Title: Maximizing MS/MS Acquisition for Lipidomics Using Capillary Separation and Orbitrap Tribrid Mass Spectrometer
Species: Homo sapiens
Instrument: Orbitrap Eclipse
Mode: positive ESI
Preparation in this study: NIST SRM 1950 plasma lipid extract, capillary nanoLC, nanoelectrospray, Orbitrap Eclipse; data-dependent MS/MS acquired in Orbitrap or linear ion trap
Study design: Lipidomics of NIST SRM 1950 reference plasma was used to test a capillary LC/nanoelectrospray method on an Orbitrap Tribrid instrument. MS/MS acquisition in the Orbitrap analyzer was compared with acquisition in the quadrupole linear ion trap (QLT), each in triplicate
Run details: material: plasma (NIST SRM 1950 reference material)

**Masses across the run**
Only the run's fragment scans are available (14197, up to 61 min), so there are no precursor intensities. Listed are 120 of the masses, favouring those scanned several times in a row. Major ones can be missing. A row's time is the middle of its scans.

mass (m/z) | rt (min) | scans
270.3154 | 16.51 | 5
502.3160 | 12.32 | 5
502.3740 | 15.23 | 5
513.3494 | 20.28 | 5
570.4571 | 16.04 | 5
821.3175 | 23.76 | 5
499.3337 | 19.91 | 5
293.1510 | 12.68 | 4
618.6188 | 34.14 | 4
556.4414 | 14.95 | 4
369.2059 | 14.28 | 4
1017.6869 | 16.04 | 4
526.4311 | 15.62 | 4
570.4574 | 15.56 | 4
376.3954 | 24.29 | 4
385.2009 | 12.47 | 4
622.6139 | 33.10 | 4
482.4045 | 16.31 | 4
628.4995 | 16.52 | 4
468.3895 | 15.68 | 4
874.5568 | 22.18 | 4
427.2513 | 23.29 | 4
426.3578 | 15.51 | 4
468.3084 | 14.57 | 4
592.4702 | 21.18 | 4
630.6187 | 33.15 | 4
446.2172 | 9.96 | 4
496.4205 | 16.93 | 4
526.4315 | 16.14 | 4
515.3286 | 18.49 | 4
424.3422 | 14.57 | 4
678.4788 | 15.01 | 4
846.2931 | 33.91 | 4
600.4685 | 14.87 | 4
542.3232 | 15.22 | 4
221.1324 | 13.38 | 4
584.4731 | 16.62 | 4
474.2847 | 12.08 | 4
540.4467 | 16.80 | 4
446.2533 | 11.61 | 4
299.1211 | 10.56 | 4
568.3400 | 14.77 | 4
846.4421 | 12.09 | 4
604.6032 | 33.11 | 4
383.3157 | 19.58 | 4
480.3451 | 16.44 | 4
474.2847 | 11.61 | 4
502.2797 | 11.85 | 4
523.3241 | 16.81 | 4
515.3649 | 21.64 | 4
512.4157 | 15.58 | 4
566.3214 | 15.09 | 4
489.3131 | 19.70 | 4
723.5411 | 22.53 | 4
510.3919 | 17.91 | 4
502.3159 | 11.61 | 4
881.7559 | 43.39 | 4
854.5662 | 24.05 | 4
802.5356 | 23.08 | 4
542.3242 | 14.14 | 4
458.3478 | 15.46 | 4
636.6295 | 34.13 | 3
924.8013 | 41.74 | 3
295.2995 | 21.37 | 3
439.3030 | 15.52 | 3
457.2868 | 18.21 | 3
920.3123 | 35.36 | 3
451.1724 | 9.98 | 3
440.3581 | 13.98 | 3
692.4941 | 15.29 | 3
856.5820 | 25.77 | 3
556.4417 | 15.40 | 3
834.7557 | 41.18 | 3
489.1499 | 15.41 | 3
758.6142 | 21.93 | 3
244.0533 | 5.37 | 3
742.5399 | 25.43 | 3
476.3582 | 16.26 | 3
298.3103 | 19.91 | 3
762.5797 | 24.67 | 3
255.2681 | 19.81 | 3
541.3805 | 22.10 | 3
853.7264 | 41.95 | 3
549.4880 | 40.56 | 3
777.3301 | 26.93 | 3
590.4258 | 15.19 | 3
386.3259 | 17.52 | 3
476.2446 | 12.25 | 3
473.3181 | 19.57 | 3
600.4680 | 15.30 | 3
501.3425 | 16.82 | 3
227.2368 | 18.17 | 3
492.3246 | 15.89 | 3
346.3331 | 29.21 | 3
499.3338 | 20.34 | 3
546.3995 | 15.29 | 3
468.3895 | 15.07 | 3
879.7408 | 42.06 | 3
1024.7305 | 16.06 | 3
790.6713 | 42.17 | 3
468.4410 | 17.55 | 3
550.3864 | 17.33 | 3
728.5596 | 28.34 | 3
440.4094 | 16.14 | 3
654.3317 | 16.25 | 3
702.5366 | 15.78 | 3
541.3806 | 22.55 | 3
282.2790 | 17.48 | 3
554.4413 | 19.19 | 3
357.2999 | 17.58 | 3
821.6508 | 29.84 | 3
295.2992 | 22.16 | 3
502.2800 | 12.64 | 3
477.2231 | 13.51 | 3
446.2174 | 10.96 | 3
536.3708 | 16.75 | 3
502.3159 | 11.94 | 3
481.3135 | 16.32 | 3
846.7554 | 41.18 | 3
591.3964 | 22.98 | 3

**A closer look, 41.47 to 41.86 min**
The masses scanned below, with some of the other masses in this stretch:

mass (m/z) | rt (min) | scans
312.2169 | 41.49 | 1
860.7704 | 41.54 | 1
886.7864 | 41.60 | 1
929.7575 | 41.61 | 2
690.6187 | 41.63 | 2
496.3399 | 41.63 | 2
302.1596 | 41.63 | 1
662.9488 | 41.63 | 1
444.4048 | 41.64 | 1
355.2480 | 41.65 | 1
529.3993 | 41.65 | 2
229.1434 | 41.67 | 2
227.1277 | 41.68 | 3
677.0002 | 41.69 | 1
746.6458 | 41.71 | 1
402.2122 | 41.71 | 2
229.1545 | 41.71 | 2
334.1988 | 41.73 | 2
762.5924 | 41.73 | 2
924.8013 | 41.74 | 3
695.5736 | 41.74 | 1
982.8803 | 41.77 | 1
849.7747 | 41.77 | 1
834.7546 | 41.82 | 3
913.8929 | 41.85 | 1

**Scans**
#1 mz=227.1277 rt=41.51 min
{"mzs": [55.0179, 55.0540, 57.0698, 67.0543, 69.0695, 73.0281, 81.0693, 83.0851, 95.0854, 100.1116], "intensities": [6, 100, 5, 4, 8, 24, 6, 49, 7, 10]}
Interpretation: The ion is C12H19O4+. Confidence 1.00.
Peaks: 55.0179 = C3H3O+; 55.0540 = C4H7+; 57.0698 = C4H9+; 67.0543 = C5H7+; 69.0695 = C5H9+; 73.0281 = C3H5O2+; 81.0693 = C6H9+; 83.0851 = C6H11+; 95.0854 = C7H11+

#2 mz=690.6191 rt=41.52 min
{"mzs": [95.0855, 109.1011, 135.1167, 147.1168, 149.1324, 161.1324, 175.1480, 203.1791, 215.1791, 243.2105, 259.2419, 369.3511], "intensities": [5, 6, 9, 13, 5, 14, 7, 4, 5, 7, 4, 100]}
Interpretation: [M+NH4]+ of CE 20:4, C47H76O2 (rule-based lipid annotation).
Peaks: 95.0855 = C7H11+; 109.1011 = C8H13+; 135.1167 = C10H15+; 147.1168 = C11H15+; 149.1324 = C11H17+; 161.1324 = C12H17+; 175.1480 = C13H19+; 203.1791 = C15H23+; 215.1791 = C16H23+; 243.2105 = C18H27+; 259.2419 = C19H31+; 369.3511 = C27H45+

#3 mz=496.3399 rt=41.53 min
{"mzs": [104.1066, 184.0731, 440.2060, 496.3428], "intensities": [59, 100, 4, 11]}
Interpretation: [M+H]+ of LPC 16:0, C24H50NO7P (rule-based lipid annotation).
Peaks: 104.1066 = C5H14NO+; 184.0731 = C5H15NO4P+; 496.3428 = C24H51NO7P+ (precursor)

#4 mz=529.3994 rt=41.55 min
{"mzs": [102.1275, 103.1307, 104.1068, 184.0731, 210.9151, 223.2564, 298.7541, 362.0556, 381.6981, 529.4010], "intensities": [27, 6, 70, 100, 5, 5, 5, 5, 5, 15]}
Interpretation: Fragments with one fitting formula: 104.1068 C5H14NO+, 102.1275 C6H16N+. Commonly read as 104.1068 (choline), though other structures fit. Formula candidates: C32H53N2O4+, score 0.39.

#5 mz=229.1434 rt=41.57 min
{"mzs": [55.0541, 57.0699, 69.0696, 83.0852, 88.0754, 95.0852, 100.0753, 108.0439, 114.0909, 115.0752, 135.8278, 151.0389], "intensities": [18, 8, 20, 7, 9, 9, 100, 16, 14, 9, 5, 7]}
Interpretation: Best ion formula, uncertain: C12H21O4+. This ion alone may not settle the call. Much of the strong signal is not assigned to this ion.

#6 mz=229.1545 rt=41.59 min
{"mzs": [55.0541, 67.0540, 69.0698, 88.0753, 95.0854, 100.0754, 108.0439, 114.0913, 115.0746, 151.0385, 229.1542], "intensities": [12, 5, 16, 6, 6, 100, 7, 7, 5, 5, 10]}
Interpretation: Best ion formula, uncertain: C11H21N2O3+. Confidence 0.81.
Peaks: 55.0541 = C4H7+; 67.0540 = C5H7+; 69.0698 = C5H9+; 88.0753 = C4H10NO+; 95.0854 = C7H11+; 100.0754 = C5H10NO+; 108.0439 = C6H6NO+; 114.0913 = C6H12NO+; 115.0746 = C6H11O2+; 229.1542 = C11H21N2O3+ (precursor)

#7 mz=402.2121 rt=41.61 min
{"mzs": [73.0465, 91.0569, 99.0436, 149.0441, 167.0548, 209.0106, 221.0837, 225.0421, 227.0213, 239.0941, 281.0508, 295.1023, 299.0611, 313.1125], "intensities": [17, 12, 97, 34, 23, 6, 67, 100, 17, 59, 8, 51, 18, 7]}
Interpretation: Reads as siloxane background ion. Confidence 0.95.

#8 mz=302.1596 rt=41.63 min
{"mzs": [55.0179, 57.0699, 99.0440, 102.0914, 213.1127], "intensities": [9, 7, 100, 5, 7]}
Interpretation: Ion C14H24NO6+, likely [M+NH4]+ of C14H20O6; structure open. Confidence 0.96.
Peaks: 55.0179 = C3H3O+; 57.0699 = C4H9+; 99.0440 = C5H7O2+

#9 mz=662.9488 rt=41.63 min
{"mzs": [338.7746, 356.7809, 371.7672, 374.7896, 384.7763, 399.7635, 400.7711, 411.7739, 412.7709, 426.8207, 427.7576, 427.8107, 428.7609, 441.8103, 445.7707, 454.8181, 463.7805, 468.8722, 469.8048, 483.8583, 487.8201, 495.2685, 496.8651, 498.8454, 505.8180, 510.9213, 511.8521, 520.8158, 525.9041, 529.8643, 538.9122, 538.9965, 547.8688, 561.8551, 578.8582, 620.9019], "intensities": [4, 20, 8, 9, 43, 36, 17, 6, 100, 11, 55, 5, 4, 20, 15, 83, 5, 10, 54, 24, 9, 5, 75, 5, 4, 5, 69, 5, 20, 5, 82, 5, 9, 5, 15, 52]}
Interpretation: Reads as inorganic or metal-containing ion. Confidence 0.80.

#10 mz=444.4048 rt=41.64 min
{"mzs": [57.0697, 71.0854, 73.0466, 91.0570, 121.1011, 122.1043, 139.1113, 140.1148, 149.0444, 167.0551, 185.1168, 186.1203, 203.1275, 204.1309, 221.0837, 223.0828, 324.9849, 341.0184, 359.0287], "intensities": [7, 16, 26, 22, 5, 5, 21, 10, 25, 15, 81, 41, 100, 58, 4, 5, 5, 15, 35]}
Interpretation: Ion C26H54NO4+, likely [M+NH4]+ of C26H50O4; structure open. Much of the strong signal is not assigned to this ion.

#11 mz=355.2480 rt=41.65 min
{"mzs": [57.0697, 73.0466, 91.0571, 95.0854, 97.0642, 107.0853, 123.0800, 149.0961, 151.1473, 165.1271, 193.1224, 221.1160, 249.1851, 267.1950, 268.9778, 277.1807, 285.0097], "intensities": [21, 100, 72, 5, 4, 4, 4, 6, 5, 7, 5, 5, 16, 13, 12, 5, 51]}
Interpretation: Reads as siloxane background ion. Confidence 0.95.

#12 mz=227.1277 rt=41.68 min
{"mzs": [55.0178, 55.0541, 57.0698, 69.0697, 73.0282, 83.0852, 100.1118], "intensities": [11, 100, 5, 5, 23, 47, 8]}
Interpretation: Ion C12H19O4+, likely [M+H]+ of C12H18O4; structure open. Confidence 0.98.
Peaks: 55.0178 = C3H3O+; 55.0541 = C4H7+; 57.0698 = C4H9+; 69.0697 = C5H9+; 73.0282 = C3H5O2+; 83.0852 = C6H11+
Ranked candidates for C12H18O4 [M+H]+: 1,6-Bis(acryloyloxy)hexane, C=CC(=O)OCCCCCCOC(=O)C=C 0.49; (3-methyl-5-prop-2-enoyloxypentyl) prop-2-enoate, C=CC(=O)OCCC(C)CCOC(=O)C=C 0.07; 2-prop-2-enoyloxyhexyl prop-2-enoate, C=CC(=O)OCC(CCCC)OC(=O)C=C 0.04; 5-prop-2-enoyloxyhexyl prop-2-enoate, C=CC(=O)OCCCCC(C)OC(=O)C=C 0.04; none of these 0.36

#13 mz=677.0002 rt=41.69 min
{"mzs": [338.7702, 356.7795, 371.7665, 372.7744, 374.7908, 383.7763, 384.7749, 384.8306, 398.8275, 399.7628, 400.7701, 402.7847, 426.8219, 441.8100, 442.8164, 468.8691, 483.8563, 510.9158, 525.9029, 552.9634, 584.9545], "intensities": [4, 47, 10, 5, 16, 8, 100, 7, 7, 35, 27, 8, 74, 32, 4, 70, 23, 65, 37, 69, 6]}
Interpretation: Reads as inorganic or metal-containing ion. Confidence 0.80.

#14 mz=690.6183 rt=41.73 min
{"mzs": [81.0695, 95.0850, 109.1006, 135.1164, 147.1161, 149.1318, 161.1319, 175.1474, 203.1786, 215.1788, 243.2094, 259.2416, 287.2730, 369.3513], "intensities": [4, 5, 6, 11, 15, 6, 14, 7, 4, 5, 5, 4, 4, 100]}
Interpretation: cholesteryl ester; CE 20:4; C47H76O2; [M+NH4]+.
Peaks: 81.0695 = C6H9+; 95.0850 = C7H11+; 109.1006 = C8H13+; 135.1164 = C10H15+; 147.1161 = C11H15+; 149.1318 = C11H17+; 161.1319 = C12H17+; 175.1474 = C13H19+; 203.1786 = C15H23+; 215.1788 = C16H23+; 243.2094 = C18H27+; 259.2416 = C19H31+; 287.2730 = C21H35+; 369.3513 = C27H45+

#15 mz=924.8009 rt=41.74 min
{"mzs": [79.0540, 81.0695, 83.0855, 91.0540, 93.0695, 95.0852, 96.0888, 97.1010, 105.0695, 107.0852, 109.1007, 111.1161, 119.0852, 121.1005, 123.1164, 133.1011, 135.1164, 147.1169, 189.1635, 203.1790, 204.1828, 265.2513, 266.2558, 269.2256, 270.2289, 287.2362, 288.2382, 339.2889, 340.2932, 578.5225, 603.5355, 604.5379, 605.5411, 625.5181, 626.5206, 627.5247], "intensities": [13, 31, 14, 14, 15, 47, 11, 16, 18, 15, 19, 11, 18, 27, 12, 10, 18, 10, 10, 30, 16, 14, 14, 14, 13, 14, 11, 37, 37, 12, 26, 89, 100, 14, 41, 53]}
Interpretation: The ion is C59H106NO6+. Confidence 0.98. Class: Glycerolipids.
Peaks: 79.0540 = C6H7+; 81.0695 = C6H9+; 83.0855 = C6H11+; 91.0540 = C7H7+; 93.0695 = C7H9+; 95.0852 = C7H11+; 97.1010 = C7H13+; 105.0695 = C8H9+; 107.0852 = C8H11+; 109.1007 = C8H13+; 111.1161 = C8H15+; 119.0852 = C9H11+; 121.1005 = C9H13+; 123.1164 = C9H15+; 133.1011 = C10H13+; 135.1164 = C10H15+; 147.1169 = C11H15+; 189.1635 = C14H21+; 203.1790 = C15H23+; 265.2513 = C18H33O+; 269.2256 = C20H29+; 287.2362 = C20H31O+; 339.2889 = C21H39O3+; 603.5355 = C42H69NO+•; 625.5181 = C41H69O4+

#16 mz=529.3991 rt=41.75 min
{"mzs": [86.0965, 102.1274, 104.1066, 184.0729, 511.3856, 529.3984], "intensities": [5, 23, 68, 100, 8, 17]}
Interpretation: Formula candidates: C32H53N2O4+, score 0.71. Under C32H53N2O4+: peaks explained: 104.1066 C5H14NO+, 102.1274 C6H16N+, 86.0965 C5H12N+.

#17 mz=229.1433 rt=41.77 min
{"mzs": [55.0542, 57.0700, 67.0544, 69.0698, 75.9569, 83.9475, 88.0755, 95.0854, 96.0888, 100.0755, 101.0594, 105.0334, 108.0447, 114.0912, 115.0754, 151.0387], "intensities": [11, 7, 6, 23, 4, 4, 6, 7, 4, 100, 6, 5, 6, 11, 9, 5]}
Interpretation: Fragments with one fitting formula: 115.0754 C6H11O2+, 101.0594 C5H9O2+, 95.0854 C7H11+, 69.0698 C5H9+, 67.0544 C5H7+, 57.0700 C4H9+, 55.0542 C4H7+.

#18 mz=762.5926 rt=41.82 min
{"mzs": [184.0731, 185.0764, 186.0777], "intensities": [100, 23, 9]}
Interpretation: Probably PC 34:1, C42H82NO8P, as [M+H]+. The selected precursor is its M+2 isotope peak. Confidence 0.73.

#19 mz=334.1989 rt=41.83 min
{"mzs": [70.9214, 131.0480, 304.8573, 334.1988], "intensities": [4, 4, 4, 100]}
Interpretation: Best ion formula, uncertain: C17H29NNaO4+. This ion alone may not settle the call.

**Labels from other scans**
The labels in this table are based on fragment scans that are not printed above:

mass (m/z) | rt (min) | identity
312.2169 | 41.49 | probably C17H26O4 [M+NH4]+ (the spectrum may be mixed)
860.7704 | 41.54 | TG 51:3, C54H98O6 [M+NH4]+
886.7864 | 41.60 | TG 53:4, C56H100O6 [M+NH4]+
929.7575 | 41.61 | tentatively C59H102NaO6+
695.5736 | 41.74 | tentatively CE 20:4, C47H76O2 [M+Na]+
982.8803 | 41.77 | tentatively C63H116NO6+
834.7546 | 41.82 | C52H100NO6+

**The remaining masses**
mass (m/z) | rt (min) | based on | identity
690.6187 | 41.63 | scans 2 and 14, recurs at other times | CE 20:4, C47H76O2 [M+NH4]+ (perhaps background, or a peak's tail)
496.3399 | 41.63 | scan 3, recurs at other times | LPC 16:0, C24H50NO7P [M+H]+ (perhaps background, or a peak's tail)
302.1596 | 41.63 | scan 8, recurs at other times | probably C14H20O6 [M+NH4]+ (perhaps background, or a peak's tail)
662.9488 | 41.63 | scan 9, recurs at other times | probably an inorganic or metal-containing ion (perhaps background, or a peak's tail)
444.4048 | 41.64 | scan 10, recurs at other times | probably C26H50O4 [M+NH4]+ (the spectrum may be mixed) (perhaps background, or a peak's tail)
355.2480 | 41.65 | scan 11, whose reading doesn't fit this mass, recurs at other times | unassigned (perhaps background, or a peak's tail)
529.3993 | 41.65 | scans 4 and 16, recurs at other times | unassigned (perhaps background, or a peak's tail)
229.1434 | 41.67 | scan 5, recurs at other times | tentatively C12H21O4+ (the spectrum may be mixed) (perhaps background, or a peak's tail)
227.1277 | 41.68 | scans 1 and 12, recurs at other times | probably C12H18O4 [M+H]+ (perhaps background, or a peak's tail)
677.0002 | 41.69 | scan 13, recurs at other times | probably an inorganic or metal-containing ion (perhaps background, or a peak's tail)
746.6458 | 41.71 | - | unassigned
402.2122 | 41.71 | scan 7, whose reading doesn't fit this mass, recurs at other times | unassigned (perhaps background, or a peak's tail)
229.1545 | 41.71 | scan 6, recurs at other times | tentatively C11H21N2O3+ (perhaps background, or a peak's tail)
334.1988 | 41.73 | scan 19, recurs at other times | tentatively C17H29NNaO4+ (perhaps background, or a peak's tail)
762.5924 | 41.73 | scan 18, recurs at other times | perhaps an isotope peak of C42H83NO8P+ (perhaps background, or a peak's tail)
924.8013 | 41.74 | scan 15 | C59H106NO6+
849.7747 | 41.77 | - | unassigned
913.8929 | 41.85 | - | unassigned